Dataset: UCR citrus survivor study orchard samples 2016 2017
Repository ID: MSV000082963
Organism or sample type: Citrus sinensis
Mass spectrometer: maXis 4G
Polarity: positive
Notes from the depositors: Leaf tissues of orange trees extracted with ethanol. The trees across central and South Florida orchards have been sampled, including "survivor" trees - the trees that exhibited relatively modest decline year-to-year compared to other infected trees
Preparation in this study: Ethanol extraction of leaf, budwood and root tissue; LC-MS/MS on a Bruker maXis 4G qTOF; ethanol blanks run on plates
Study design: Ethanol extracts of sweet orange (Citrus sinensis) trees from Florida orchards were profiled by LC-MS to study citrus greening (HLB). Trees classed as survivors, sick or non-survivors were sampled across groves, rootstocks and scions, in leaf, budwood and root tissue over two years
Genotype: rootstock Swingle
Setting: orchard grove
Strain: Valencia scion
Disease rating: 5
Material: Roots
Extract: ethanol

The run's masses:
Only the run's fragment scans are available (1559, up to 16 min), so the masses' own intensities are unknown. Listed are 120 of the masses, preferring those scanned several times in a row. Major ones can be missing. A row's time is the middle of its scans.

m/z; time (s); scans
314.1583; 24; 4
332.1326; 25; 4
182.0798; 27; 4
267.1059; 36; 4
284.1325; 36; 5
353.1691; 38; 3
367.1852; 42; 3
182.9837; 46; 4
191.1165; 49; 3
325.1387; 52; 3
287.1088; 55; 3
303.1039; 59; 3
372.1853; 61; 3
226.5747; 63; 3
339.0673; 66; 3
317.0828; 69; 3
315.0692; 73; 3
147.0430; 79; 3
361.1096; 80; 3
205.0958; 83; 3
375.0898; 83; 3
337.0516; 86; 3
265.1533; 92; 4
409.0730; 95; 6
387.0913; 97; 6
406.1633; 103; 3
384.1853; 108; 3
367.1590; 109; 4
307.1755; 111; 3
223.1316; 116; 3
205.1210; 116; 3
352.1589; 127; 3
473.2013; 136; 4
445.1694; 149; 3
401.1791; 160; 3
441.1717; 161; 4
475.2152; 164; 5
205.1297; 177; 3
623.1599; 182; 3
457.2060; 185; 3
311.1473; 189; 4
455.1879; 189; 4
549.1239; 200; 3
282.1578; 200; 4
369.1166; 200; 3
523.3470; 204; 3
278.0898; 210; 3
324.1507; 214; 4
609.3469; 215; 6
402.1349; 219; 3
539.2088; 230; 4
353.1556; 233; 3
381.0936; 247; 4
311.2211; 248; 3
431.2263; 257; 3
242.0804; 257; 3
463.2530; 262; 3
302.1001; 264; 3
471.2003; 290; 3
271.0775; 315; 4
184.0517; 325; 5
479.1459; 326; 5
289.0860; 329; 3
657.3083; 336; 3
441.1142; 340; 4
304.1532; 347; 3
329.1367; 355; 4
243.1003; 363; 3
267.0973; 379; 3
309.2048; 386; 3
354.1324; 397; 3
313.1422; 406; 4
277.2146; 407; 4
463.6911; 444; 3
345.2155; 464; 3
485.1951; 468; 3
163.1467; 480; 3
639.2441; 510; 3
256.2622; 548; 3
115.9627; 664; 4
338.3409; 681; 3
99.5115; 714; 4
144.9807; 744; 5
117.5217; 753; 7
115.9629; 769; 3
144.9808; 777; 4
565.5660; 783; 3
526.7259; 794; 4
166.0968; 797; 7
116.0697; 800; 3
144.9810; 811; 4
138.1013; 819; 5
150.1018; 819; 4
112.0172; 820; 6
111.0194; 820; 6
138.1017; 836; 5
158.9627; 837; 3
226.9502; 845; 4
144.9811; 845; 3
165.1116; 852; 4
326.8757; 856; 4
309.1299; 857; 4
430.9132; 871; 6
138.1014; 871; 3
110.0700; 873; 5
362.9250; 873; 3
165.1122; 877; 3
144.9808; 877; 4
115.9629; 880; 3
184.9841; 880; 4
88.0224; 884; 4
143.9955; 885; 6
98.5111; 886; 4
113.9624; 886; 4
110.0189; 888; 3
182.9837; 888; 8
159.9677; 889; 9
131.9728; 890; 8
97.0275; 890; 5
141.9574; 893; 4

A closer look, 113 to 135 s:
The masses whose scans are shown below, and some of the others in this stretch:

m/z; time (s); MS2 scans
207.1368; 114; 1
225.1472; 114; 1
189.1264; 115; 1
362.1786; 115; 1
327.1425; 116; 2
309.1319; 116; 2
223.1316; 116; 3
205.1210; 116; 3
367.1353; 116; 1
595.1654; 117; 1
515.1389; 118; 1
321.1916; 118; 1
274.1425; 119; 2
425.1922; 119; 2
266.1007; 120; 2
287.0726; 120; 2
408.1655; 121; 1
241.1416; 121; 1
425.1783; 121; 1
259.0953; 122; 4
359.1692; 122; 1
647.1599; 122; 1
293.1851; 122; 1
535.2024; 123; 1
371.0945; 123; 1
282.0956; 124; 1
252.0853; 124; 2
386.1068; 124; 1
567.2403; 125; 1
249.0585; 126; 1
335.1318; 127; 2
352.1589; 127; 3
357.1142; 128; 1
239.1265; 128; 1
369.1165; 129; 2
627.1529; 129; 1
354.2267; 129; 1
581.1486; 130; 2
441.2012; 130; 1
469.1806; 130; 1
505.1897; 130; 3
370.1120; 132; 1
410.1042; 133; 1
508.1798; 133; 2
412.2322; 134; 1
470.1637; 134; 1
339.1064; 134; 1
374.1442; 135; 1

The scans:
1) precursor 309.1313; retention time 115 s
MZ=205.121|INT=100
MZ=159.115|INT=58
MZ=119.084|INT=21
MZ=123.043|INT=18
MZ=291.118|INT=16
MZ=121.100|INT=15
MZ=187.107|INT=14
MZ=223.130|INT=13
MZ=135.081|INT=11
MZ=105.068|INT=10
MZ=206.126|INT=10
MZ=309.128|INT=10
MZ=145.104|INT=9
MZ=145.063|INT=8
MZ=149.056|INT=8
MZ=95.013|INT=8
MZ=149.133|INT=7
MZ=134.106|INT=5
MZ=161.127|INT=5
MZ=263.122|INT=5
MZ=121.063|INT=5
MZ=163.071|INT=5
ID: Ion formula C16H21O6+; adduct and structure open. Confidence 0.97.
Peak formulas, by exact mass:
  m/z 95.013 C5H3O2+
  m/z 105.068 C8H9+
  m/z 119.084 C9H11+ (C7H10O6 lost)
  m/z 121.063 C8H9O+ (C8H12O5 lost)
  m/z 121.100 C9H13+ (C7H8O6 lost)
  m/z 123.043 C7H7O2+ (C9H14O4 lost)
  m/z 145.063 C10H9O+ (C6H12O5 lost)
  m/z 149.133 C11H17+ (C5H4O6 lost)
  m/z 159.115 C12H15+ (C4H6O6 lost)
  m/z 205.121 C13H17O2+ (C3H4O4 lost)
  m/z 223.130 C13H19O3+ (C3H2O3 lost)
  m/z 291.118 C16H19O5+ (H2O lost)
  m/z 309.128 precursor

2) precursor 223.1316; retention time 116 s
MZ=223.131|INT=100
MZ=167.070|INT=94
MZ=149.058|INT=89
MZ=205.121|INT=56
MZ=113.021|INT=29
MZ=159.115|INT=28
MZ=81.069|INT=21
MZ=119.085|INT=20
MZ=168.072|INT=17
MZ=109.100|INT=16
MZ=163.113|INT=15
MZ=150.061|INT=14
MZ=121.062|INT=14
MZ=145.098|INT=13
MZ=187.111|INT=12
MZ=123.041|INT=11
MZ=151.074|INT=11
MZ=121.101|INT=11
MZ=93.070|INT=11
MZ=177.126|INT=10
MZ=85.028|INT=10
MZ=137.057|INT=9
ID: Ion formula C13H19O3+; adduct and structure open. Confidence 1.00.
Peak formulas, by exact mass:
  m/z 81.069 C6H9+ (C7H10O3 lost)
  m/z 85.028 C4H5O2+ (C9H14O lost)
  m/z 93.070 C7H9+ (C6H10O3 lost)
  m/z 109.100 C8H13+ (C5H6O3 lost)
  m/z 113.021 C5H5O3+ (C8H14 lost)
  m/z 119.085 C9H11+ (C4H8O3 lost)
  m/z 121.062 C8H9O+ (C5H10O2 lost)
  m/z 121.101 C9H13+ (C4H6O3 lost)
  m/z 123.041 C7H7O2+ (C6H12O lost)
  m/z 137.057 C8H9O2+ (C5H10O lost)
  m/z 149.058 C9H9O2+ (C4H10O lost)
  m/z 151.074 C9H11O2+ (C4H8O lost)
  m/z 159.115 C12H15+ (CH2O2 + H2O lost)
  m/z 167.070 C9H11O3+ (C4H8 lost)
  m/z 177.126 C12H17O+ (CH2O2 lost)
  m/z 187.111 C13H15O+ (2 H2O lost)
  m/z 205.121 C13H17O2+ (H2O lost)
  m/z 223.131 precursor

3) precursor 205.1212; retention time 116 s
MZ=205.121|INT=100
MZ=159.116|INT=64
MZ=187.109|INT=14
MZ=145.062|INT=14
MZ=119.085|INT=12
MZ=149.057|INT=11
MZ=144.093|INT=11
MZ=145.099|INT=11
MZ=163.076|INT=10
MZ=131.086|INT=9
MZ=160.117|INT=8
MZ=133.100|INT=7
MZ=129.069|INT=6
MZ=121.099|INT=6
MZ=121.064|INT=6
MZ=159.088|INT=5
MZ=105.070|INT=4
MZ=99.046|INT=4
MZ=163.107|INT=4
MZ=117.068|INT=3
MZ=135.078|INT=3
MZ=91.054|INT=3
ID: Ion formula C13H17O2+; adduct and structure open. Confidence 1.00.
Peak formulas, by exact mass:
  m/z 91.054 C7H7+ (C6H10O2 lost)
  m/z 105.070 C8H9+ (C5H8O2 lost)
  m/z 117.068 C9H9+ (C4H8O2 lost)
  m/z 119.085 C9H11+ (C4H6O2 lost)
  m/z 121.064 C8H9O+ (C5H8O lost)
  m/z 121.099 C9H13+ (C4H4O2 lost)
  m/z 129.069 C10H9+ (C3H8O2 lost)
  m/z 131.086 C10H11+ (C3H6O2 lost)
  m/z 133.100 C10H13+ (C3H4O2 lost)
  m/z 135.078 C9H11O+ (C4H6O lost)
  m/z 145.099 C11H13+ (C2H4O2 lost)
  m/z 149.057 C9H9O2+ (C4H8 lost)
  m/z 159.116 C12H15+ (CH2O2 lost)
  m/z 187.109 C13H15O+ (H2O lost)
  m/z 205.121 precursor

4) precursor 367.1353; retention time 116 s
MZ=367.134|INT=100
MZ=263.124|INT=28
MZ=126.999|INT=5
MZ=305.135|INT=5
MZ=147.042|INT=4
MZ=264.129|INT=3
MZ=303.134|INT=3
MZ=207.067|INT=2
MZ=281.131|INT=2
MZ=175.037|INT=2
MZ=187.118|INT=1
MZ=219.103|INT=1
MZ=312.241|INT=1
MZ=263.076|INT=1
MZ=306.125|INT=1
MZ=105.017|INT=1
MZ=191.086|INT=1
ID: C16H24NaO8+; most likely C16H24O8 as [M+Na]+. No structure assigned. Confidence 0.93.
Peak formulas, by exact mass:
  m/z 105.017 C3H5O4+
  m/z 126.999 C3H4NaO4+
  m/z 147.042 C9H7O2+
  m/z 263.076 C10H15O8+ (C6H9Na lost)
  m/z 281.131 C13H22NaO5+ (C3H2O3 lost)
  m/z 305.135 C15H22NaO5+ (CH2O3 lost)
  m/z 367.134 precursor

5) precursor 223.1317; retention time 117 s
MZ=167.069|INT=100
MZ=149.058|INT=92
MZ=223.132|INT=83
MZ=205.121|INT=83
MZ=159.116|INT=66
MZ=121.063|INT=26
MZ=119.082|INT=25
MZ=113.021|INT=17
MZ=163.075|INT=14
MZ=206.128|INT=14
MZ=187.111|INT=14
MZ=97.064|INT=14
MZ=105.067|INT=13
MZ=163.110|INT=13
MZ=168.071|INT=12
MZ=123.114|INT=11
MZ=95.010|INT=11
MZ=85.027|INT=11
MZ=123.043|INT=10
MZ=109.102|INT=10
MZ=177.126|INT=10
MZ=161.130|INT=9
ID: Ion formula C13H19O3+; adduct and structure open. Confidence 1.00.
Peak formulas, by exact mass:
  m/z 85.027 C4H5O2+ (C9H14O lost)
  m/z 97.064 C6H9O+ (C7H10O2 lost)
  m/z 113.021 C5H5O3+ (C8H14 lost)
  m/z 121.063 C8H9O+ (C5H10O2 lost)
  m/z 123.043 C7H7O2+ (C6H12O lost)
  m/z 149.058 C9H9O2+ (C4H10O lost)
  m/z 159.116 C12H15+ (CH2O2 + H2O lost)
  m/z 161.130 C12H17+ (CH2O3 lost)
  m/z 163.075 C10H11O2+ (C3H8O lost)
  m/z 163.110 C11H15O+ (C2H4O2 lost)
  m/z 167.069 C9H11O3+ (C4H8 lost)
  m/z 177.126 C12H17O+ (CH2O2 lost)
  m/z 187.111 C13H15O+ (2 H2O lost)
  m/z 205.121 C13H17O2+ (H2O lost)
  m/z 223.132 precursor

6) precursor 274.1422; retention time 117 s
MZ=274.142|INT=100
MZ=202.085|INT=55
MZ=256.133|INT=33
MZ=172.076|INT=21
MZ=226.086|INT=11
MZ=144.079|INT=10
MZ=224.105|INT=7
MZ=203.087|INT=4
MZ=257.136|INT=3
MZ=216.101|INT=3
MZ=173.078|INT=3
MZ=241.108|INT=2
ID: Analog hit: Ribalinine | Cn1c2c(c(=O)c3ccccc31)CC(O)C(C)(C)O2 | [M+H]+ | delta +14.0157 | +CH2. Ion C16H20NO3+, neutral C16H19NO3. The formula is firmer than the structure.
Peak formulas, by exact mass:
  m/z 144.079 C10H10N+ (C6H10O3 lost)
  m/z 172.076 C11H10NO+ (C5H10O2 lost)
  m/z 202.085 C12H12NO2+ (C4H8O lost)
  m/z 216.101 C13H14NO2+ (C3H6O lost)
  m/z 224.105 C15H14NO+
  m/z 226.086 C14H12NO2+
  m/z 256.133 C16H18NO2+ (H2O lost)
  m/z 274.142 precursor

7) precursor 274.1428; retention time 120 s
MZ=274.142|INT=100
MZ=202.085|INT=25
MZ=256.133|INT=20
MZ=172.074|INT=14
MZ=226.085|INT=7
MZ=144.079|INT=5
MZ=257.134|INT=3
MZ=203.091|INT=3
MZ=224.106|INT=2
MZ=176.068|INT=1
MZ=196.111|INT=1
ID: C16H20NO3+; most likely C16H19NO3 as [M+H]+. No structure assigned. Confidence 0.93.
Peak formulas, by exact mass:
  m/z 144.079 C10H10N+ (C6H10O3 lost)
  m/z 172.074 C11H10NO+ (C5H10O2 lost)
  m/z 176.068 C10H10NO2+ (C6H10O lost)
  m/z 196.111 C14H14N+ (C2H6O3 lost)
  m/z 202.085 C12H12NO2+ (C4H8O lost)
  m/z 224.106 C15H14NO+
  m/z 226.085 C14H12NO2+
  m/z 256.133 C16H18NO2+ (H2O lost)
  m/z 274.142 precursor
Structure candidates, most likely first:
  COc1c(CC2OC2(C)C)c(=O)n(C)c2ccccc12 as [M+H]+: 0.14
  Edulinine, COc1c(CC(O)C(C)(C)O)c(=O)n(C)c2ccccc12 as [M+H-H2O]+: 0.11
  Orijanone, COc1c(CC(=O)C(C)C)c(=O)n(C)c2ccccc12 as [M+H]+: 0.11
  COc1c2c(nc3c(C)cccc13)OC(C(C)(C)O)C2 as [M+H]+ (in silico): 0.06
  not listed: 0.58

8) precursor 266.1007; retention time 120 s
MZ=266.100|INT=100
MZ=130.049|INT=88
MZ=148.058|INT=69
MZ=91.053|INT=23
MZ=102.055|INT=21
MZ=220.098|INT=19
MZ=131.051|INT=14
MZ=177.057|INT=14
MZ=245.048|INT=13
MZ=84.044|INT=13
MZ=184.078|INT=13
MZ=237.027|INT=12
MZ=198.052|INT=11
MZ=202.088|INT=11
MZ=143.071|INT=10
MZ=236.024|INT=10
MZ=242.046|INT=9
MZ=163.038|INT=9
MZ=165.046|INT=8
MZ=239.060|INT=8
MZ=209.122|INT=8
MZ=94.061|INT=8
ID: C13H16NO5+; most likely C13H15NO5 as [M+H]+. No structure assigned. Confidence 0.93.
Peak formulas, by exact mass:
  m/z 84.044 C4H6NO+ (C9H10O4 lost)
  m/z 91.053 C7H7+ (C6H9NO5 lost)
  m/z 102.055 C4H8NO2+ (C9H8O3 lost)
  m/z 130.049 C5H8NO3+ (C8H8O2 lost)
  m/z 143.071 C7H11O3+ (C6H5NO2 lost)
  m/z 148.058 C5H10NO4+ (C8H6O lost)
  m/z 163.038 C9H7O3+ (C4H9NO2 lost)
  m/z 198.052 C12H8NO2+
  m/z 266.100 precursor
Structure candidates for C13H15NO5 [M+H]+, most likely first:
  N-Phenylacetylglutamic acid, O=C(O)CCC(NC(=O)Cc1ccccc1)C(=O)O: 0.29
  not listed: 0.71

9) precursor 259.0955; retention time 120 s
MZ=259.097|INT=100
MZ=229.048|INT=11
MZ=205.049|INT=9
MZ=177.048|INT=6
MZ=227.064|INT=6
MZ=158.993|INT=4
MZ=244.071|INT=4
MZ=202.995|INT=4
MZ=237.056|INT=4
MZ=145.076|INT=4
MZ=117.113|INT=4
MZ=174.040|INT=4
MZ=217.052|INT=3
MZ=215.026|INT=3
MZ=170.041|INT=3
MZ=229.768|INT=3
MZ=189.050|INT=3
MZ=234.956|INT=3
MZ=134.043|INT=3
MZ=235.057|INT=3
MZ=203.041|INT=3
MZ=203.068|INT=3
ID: Ion formula probably C15H15O4+.

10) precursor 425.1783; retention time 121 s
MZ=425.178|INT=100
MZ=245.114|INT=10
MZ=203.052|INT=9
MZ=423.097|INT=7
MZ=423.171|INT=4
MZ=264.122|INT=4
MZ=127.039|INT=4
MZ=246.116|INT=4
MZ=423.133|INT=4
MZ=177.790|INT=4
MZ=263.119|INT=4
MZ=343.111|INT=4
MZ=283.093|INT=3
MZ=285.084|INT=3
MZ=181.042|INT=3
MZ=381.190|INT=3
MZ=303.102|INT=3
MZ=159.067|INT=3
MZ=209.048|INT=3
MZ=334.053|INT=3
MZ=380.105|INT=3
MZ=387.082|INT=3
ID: Neutral losses: CO2 to 381.190, C6H12O6 to 245.114. No formula scored well. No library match.

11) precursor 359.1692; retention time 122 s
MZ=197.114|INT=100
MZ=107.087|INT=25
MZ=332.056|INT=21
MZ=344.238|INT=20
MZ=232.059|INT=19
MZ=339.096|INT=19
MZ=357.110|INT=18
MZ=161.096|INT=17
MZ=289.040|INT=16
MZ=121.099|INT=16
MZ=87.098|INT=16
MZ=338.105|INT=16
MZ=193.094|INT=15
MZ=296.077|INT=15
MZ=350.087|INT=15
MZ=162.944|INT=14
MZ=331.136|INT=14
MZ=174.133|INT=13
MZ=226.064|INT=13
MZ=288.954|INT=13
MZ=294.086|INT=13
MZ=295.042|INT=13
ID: Ion formula probably C17H27O8+. This scan alone may not settle the call. Some main peaks are unassigned, so the spectrum may be mixed.

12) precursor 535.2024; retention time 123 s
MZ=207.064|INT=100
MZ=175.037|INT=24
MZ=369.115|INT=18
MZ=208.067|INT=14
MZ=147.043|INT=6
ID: C23H35O14+; most likely C23H34O14 as [M+H]+. No structure assigned. Confidence 0.97. Class: Fatty Acyls.
Peak formulas, by exact mass:
  m/z 147.043 C9H7O2+
  m/z 175.037 C10H7O3+
  m/z 207.064 C11H11O4+
  m/z 369.115 C17H21O9+ (C6H14O5 lost)
Structure candidates for C23H34O14 [M+H]+, most likely first:
  COc1cc(C=CC(=O)OCC2OC(OCC(O)C(O)C(O)C(C)O)C(O)C(O)C2O)cc(OC)c1O (in silico): 0.20
  not listed: 0.80

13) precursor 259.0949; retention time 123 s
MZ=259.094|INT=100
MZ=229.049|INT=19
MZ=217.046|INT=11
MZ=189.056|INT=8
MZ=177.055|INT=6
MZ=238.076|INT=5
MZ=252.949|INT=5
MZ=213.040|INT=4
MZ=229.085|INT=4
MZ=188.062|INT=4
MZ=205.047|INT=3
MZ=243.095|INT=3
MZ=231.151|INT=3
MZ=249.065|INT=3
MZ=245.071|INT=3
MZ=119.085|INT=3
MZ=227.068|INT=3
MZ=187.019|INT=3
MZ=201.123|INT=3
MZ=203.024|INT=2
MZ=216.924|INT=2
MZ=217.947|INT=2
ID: Ion formula probably C15H15O4+.

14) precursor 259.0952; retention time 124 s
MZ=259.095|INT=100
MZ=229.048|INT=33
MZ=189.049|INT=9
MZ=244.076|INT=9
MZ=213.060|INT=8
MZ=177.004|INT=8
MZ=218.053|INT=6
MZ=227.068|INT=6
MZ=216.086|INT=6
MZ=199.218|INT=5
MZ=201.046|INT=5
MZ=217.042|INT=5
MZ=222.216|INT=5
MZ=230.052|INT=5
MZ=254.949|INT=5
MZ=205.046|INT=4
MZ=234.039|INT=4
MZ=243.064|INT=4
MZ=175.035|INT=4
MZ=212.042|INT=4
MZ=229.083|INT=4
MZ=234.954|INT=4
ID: Ion formula probably C15H15O4+.

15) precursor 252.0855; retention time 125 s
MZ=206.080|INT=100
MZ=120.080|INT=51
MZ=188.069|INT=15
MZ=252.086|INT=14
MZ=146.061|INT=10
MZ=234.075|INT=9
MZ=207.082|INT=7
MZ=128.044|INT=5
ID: [M+H]+ of C12H13NO5, probably n-carboxyacetyl-d-phenylalanine, O=C(O)CC(=O)NC(Cc1ccccc1)C(=O)O. Confidence 0.73. Class: Carboxylic acids and derivatives.
Peak formulas, by exact mass:
  m/z 120.080 C8H10N+ phenylalanine immonium
  m/z 188.069 C11H10NO2+ (CH2O2 + H2O lost)
  m/z 206.080 C11H12NO3+ (CH2O2 lost)
  m/z 234.075 C12H12NO4+ (H2O lost)
  m/z 252.086 precursor
Structure candidates for C12H13NO5 [M+H]+, most likely first:
  n-carboxyacetyl-d-phenylalanine, O=C(O)CC(=O)NC(Cc1ccccc1)C(=O)O: 0.73
  not listed: 0.27

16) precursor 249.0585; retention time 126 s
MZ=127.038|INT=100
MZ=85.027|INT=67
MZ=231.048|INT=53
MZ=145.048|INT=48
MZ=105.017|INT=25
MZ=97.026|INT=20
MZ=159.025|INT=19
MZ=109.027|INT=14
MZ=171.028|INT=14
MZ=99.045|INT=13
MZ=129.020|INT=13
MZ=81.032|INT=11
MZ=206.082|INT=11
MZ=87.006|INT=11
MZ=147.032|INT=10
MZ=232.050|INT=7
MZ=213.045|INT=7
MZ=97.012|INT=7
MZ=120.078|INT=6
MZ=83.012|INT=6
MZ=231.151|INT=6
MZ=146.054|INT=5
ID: Ion formula C9H13O8+; adduct and structure open. May be an in-source fragment. Confidence 0.94.
Peak formulas, by exact mass:
  m/z 81.032 C5H5O+ (C4H8O7 lost)
  m/z 83.012 C4H3O2+ (C5H10O6 lost)
  m/z 85.027 C4H5O2+ (C5H8O6 lost)
  m/z 87.006 C3H3O3+ (C6H10O5 lost)
  m/z 97.026 C5H5O2+ (C4H8O6 lost)
  m/z 105.017 C3H5O4+ (C6H8O4 lost)
  m/z 109.027 C6H5O2+ (C3H8O6 lost)
  m/z 127.038 C6H7O3+ (C3H6O5 lost)
  m/z 145.048 C6H9O4+ (C3H4O4 lost)
  m/z 171.028 C7H7O5+ (C2H6O3 lost)
  m/z 231.048 C9H11O7+ (H2O lost)

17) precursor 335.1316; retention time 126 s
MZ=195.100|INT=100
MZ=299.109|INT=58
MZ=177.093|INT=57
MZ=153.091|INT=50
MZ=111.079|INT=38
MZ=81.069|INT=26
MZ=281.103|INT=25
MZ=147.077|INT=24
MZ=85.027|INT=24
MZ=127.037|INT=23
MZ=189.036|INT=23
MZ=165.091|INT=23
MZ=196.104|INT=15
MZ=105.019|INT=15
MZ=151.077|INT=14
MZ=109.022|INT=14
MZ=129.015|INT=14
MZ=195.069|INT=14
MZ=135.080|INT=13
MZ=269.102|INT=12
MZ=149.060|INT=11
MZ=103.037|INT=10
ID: Ion formula C14H23O9+; adduct and structure open. Another ion of the same compound would help confirm this. Confidence 0.97.
Peak formulas, by exact mass:
  m/z 81.069 C6H9+
  m/z 85.027 C4H5O2+
  m/z 103.037 C4H7O3+
  m/z 105.019 C3H5O4+
  m/z 111.079 C7H11O+
  m/z 127.037 C6H7O3+
  m/z 135.080 C9H11O+
  m/z 149.060 C9H9O2+
  m/z 153.091 C9H13O2+ (C5H10O7 lost)
  m/z 165.091 C10H13O2+ (C4H10O7 lost)
  m/z 189.036 C7H9O6+ (C7H14O3 lost)
  m/z 195.100 C11H15O3+ (C3H8O6 lost)
  m/z 269.102 C13H17O6+
  m/z 281.103 C14H17O6+ (3 H2O lost)
  m/z 299.109 C14H19O7+ (2 H2O lost)

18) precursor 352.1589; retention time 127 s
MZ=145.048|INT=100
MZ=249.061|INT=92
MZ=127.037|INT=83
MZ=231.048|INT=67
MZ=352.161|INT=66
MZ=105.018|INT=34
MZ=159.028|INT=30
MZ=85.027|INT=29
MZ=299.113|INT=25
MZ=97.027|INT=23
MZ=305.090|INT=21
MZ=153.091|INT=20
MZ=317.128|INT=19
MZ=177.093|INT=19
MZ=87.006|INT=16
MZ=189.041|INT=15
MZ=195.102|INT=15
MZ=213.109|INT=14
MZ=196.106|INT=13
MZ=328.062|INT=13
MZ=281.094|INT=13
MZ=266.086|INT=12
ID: C14H26NO9+; most likely C14H22O9 as [M+NH4]+. No structure assigned. Confidence 0.95.
Peak formulas, by exact mass:
  m/z 85.027 C4H5O2+
  m/z 87.006 C3H3O3+
  m/z 97.027 C5H5O2+
  m/z 105.018 C3H5O4+
  m/z 127.037 C6H7O3+
  m/z 145.048 C6H9O4+
  m/z 153.091 C9H13O2+ (C5H13NO7 lost)
  m/z 159.028 C6H7O5+ (C8H19NO4 lost)
  m/z 195.102 C11H15O3+
  m/z 213.109 C11H17O4+ (C3H9NO5 lost)
  m/z 266.086 C9H16NO8+ (C5H10O lost)
  m/z 299.113 C14H19O7+ (2 H2O + NH3 lost)
  m/z 352.161 precursor
Structure candidates for C14H22O9 [M+NH4]+, most likely first:
  CC(C)=CCOC1OC(COC(=O)CC(=O)O)C(O)C(O)C1O (in silico): 0.08
  C=CC(C)(C)OC1OC(COC(=O)CC(=O)O)C(O)C(O)C1O (in silico): 0.03
  not listed: 0.89

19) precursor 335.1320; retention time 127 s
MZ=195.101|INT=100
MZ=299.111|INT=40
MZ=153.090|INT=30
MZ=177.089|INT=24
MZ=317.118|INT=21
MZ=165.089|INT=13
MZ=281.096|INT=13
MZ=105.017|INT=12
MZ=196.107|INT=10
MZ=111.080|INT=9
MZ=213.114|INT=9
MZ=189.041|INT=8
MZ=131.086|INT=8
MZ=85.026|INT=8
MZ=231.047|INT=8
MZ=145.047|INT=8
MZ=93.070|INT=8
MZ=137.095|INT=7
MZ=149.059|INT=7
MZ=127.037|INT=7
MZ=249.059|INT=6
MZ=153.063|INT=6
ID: Comes out with scan 18, and the two masses fit one molecule, C14H22O9, as [M+NH4]+ there and [M+H]+ here. So this ion is probably C14H23O9+.
Peak formulas, by exact mass:
  m/z 93.070 C7H9+
  m/z 105.017 C3H5O4+
  m/z 111.080 C7H11O+
  m/z 127.037 C6H7O3+
  m/z 131.086 C10H11+
  m/z 137.095 C9H13O+ (C5H10O8 lost)
  m/z 145.047 C6H9O4+ (C8H14O5 lost)
  m/z 149.059 C9H9O2+
  m/z 153.090 C9H13O2+ (C5H10O7 lost)
  m/z 165.089 C10H13O2+ (C4H10O7 lost)
  m/z 177.089 C11H13O2+
  m/z 195.101 C11H15O3+ (C3H8O6 lost)
  m/z 231.047 C9H11O7+ (C5H12O2 lost)
  m/z 249.059 C9H13O8+ (C5H10O lost)
  m/z 299.111 C14H19O7+ (2 H2O lost)
  m/z 317.118 C14H21O8+ (H2O lost)

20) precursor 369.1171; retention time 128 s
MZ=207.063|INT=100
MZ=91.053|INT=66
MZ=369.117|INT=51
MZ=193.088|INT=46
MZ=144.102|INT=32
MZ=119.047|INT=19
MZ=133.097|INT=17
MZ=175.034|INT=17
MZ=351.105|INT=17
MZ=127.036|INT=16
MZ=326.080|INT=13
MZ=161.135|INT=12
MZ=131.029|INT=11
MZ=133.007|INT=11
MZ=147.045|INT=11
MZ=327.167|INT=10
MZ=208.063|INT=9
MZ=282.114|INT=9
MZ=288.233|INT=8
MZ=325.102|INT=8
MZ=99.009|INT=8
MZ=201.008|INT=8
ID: Ion formula C17H21O9+; adduct and structure open. This scan alone may not settle the call. Confidence 0.97.
Peak formulas, by exact mass:
  m/z 91.053 C7H7+
  m/z 119.047 C8H7O+
  m/z 207.063 C11H11O4+ (C6H10O5 lost)
  m/z 351.105 C17H19O8+ (H2O lost)
  m/z 369.117 precursor

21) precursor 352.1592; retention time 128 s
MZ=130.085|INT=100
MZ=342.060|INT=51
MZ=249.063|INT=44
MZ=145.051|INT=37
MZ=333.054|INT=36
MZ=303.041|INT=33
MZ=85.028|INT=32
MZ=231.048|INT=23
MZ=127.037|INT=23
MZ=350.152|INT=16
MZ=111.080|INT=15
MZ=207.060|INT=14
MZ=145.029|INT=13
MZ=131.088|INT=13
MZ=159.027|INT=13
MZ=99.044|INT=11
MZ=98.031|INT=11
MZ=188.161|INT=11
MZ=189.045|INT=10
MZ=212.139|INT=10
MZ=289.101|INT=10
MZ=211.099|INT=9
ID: Ion formula C14H26NO9+; adduct and structure open. This scan alone may not settle the call. Confidence 0.97.
Peak formulas, by exact mass:
  m/z 85.028 C4H5O2+
  m/z 99.044 C5H7O2+
  m/z 111.080 C7H11O+
  m/z 127.037 C6H7O3+
  m/z 145.029 C9H5O2+
  m/z 159.027 C6H7O5+ (C8H19NO4 lost)
  m/z 188.161 C10H22NO2+ (C4H4O7 lost)

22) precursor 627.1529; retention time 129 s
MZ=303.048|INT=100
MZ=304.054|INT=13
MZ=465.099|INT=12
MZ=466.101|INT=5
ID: C27H31O17+; most likely C27H30O17 as [M+H]+. No structure assigned. Confidence 0.89.
Peak formulas, by exact mass:
  m/z 303.048 C15H11O7+
  m/z 465.099 C21H21O12+ (C6H10O5 lost)
Structure candidates for C27H30O17 [M+H]+, most likely first:
  q-Gal-glu, O=c1c(OC2OC(CO)C(O)C(O)C2O)c(-c2ccc(O)c(O)c2)oc2cc(OC3OC(CO)C(O)C(O)C3O)cc(O)c12: 0.41
  Quercetin-3,4'-O-di-beta-glucoside, O=c1c(OC2OC(CO)C(O)C(O)C2O)c(-c2ccc(OC3OC(CO)C(O)C(O)C3O)c(O)c2)oc2cc(O)cc(O)c12: 0.08
  Linocinamarin, O=c1c(OC2OC(CO)C(O)C(O)C2O)c(-c2ccc(O)cc2)oc2c(OC3OC(CO)C(O)C(O)C3O)c(O)cc(O)c12: 0.07
  Quercetin 3-gentiobioside, O=c1c(OC2OC(COC3OC(CO)C(O)C(O)C3O)C(O)C(O)C2O)c(-c2ccc(O)c(O)c2)oc2cc(O)cc(O)c12: 0.04
  not listed: 0.40

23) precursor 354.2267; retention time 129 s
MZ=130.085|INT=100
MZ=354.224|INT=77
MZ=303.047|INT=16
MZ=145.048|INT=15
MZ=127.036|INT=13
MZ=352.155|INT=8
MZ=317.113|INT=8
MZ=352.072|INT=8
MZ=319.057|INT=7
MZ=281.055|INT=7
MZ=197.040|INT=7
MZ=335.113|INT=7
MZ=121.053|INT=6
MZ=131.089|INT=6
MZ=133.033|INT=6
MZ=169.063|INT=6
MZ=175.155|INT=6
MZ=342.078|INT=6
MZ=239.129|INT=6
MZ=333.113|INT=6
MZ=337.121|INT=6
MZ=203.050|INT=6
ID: Formula candidates: C19H32NO5+, score 0.26. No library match.

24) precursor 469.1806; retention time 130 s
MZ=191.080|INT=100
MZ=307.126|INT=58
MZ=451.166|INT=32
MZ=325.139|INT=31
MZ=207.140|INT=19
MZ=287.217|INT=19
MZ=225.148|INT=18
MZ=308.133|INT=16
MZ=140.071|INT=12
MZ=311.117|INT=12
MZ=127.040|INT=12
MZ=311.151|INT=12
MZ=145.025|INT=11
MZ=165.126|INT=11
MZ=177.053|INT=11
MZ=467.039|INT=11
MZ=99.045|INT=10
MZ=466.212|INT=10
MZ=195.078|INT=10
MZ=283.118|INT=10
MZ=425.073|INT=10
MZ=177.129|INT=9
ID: Neutral losses: H2O to 451.166, C6H10O5 to 307.126. Fragments with one fitting formula: 140.071 C7H10NO2+, 99.045 C5H7O2+. Formula candidates: C22H33N2O5S2+, score 0.12. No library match.

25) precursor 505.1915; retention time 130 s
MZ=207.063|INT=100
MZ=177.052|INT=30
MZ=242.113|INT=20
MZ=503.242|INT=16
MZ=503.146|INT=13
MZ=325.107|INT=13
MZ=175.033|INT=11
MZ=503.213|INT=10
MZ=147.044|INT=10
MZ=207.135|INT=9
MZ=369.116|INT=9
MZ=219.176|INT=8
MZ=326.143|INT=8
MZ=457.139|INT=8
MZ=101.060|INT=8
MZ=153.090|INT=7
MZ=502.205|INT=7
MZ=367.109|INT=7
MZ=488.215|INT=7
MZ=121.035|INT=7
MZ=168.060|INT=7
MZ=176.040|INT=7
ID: C22H33O13+; most likely C22H32O13 as [M+H]+. No structure assigned. This scan alone may not settle the call. Confidence 0.72.
Peak formulas, by exact mass:
  m/z 101.060 C5H9O2+
  m/z 147.044 C9H7O2+
  m/z 153.090 C9H13O2+
  m/z 177.052 C10H9O3+
  m/z 207.063 C11H11O4+
  m/z 207.135 C13H19O2+
  m/z 325.107 C19H17O5+
  m/z 369.116 C17H21O9+ (C5H12O4 lost)
Structure candidates for C22H32O13 [M+H]+, most likely first:
  COc1cc(C=CC(=O)OCC2OC(OCC(C)(O)C(O)CO)C(O)C(O)C2O)cc(OC)c1O: 0.15
  COc1cc(C=CC(=O)OCC2OC(OCC(O)C(C)(O)CO)C(O)C(O)C2O)cc(OC)c1O: 0.09
  not listed: 0.76

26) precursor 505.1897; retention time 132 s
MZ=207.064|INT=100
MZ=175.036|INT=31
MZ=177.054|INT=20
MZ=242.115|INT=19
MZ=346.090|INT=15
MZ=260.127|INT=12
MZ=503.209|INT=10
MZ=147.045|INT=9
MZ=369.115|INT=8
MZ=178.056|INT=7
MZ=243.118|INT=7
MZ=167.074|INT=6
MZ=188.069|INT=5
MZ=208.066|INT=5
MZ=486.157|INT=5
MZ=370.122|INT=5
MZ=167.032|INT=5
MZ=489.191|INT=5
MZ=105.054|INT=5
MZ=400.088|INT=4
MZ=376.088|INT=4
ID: C22H33O13+; most likely C22H32O13 as [M+H]+. No structure assigned. Confidence 0.93.
Peak formulas, by exact mass:
  m/z 105.054 C4H9O3+
  m/z 167.032 C8H7O4+
  m/z 175.036 C10H7O3+
  m/z 177.054 C10H9O3+
  m/z 207.064 C11H11O4+
  m/z 369.115 C17H21O9+ (C5H12O4 lost)
Structure candidates for C22H32O13 [M+H]+, most likely first:
  COc1cc(C=CC(=O)OCC2OC(OCC(O)C(C)(O)CO)C(O)C(O)C2O)cc(OC)c1O: 0.25
  COc1cc(C=CC(=O)OCC2OC(OCC(C)(O)C(O)CO)C(O)C(O)C2O)cc(OC)c1O: 0.09
  not listed: 0.66

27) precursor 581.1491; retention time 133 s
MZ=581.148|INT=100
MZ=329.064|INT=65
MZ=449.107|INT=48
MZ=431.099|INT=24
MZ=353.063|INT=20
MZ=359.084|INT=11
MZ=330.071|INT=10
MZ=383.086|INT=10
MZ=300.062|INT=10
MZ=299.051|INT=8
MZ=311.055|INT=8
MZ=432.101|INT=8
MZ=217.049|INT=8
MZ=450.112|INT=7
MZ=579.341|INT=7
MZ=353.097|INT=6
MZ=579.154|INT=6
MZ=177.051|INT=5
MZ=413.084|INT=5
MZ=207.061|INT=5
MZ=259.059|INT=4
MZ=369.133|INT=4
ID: Level 3: C26H28O15 | [M+H]+ | 2''-O-beta-D-Xylopyranosylorientin or isomer | OC1C(O)C(CO)OC(c2c(O)cc(O)c3c(=O)cc(-c4ccc(O)c(O)c4)oc23)C1OC1OCC(O)C(O)C1O.
Peak formulas, by exact mass:
  m/z 217.049 C12H9O4+
  m/z 259.059 C14H11O5+
  m/z 299.051 C16H11O6+
  m/z 329.064 C17H13O7+
  m/z 353.063 C19H13O7+
  m/z 413.084 C21H17O9+ (C5H12O6 lost)
  m/z 431.099 C14H23O15+ (C12H6 lost)
  m/z 449.107 C21H21O11+ (C5H8O4 lost)
  m/z 581.148 precursor

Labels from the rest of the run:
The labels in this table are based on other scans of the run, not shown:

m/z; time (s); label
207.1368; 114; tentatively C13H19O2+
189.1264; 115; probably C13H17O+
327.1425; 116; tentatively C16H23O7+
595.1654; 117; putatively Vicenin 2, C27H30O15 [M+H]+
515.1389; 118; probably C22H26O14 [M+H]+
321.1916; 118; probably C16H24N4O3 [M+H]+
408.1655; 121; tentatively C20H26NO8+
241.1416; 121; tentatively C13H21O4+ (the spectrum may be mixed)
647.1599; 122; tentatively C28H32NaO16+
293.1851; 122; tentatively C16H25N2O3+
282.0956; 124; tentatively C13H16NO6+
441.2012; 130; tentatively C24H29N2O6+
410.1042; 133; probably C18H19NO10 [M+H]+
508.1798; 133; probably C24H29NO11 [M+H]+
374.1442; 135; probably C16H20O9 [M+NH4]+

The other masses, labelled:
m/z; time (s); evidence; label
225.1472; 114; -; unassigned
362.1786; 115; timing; probably [M+NH4]+ of the molecule that gives 367.1353 (C16H24O8)
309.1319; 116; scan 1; C16H21O6+
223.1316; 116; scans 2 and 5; C13H19O3+
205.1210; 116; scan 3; C13H17O2+
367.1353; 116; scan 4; probably C16H24O8 [M+Na]+
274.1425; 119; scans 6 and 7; probably C16H19NO3 [M+H]+
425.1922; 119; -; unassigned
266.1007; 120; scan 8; probably C13H15NO5 [M+H]+
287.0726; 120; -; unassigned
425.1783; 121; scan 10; unassigned
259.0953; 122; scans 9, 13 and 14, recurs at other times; tentatively C15H15O4+ (perhaps background, or a peak's tail)
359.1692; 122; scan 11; tentatively C17H27O8+ (the spectrum may be mixed)
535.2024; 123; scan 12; probably C23H34O14 [M+H]+
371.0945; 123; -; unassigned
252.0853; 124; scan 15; likely n-carboxyacetyl-d-phenylalanine, C12H13NO5 [M+H]+
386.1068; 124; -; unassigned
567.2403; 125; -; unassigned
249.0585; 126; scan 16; C9H13O8+
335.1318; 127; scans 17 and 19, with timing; probably [M+H]+ of the molecule that gives 352.1589 (C14H22O9)
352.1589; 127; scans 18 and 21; probably C14H22O9 [M+NH4]+
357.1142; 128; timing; probably [M+Na]+ of the molecule that gives 352.1589 (C14H22O9)
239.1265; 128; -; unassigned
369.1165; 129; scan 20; probably C17H21O9+
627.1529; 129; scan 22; probably C27H30O17 [M+H]+
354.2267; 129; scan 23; unassigned
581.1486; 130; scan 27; tentatively 2''-O-beta-D-Xylopyranosylorientin or an isomer, C26H28O15 [M+H]+
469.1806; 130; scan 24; unassigned
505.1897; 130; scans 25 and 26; probably C22H32O13 [M+H]+
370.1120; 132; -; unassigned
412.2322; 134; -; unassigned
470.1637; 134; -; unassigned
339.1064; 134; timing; probably [M+H-H2O]+ of the molecule that gives 374.1442 (C16H20O9)

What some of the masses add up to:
- At 116 s, 2 masses probably come from one molecule, C16H24O8: 367.1353 [M+Na]+ and 362.1786 [M+NH4]+.
- At 127 s, 3 masses probably come from one molecule, C14H22O9: 352.1589 [M+NH4]+, 335.1318 [M+H]+ and 357.1142 [M+Na]+.
- At 135 s, 2 masses probably come from one molecule, C16H20O9: 374.1442 [M+NH4]+ and 339.1064 [M+H-H2O]+.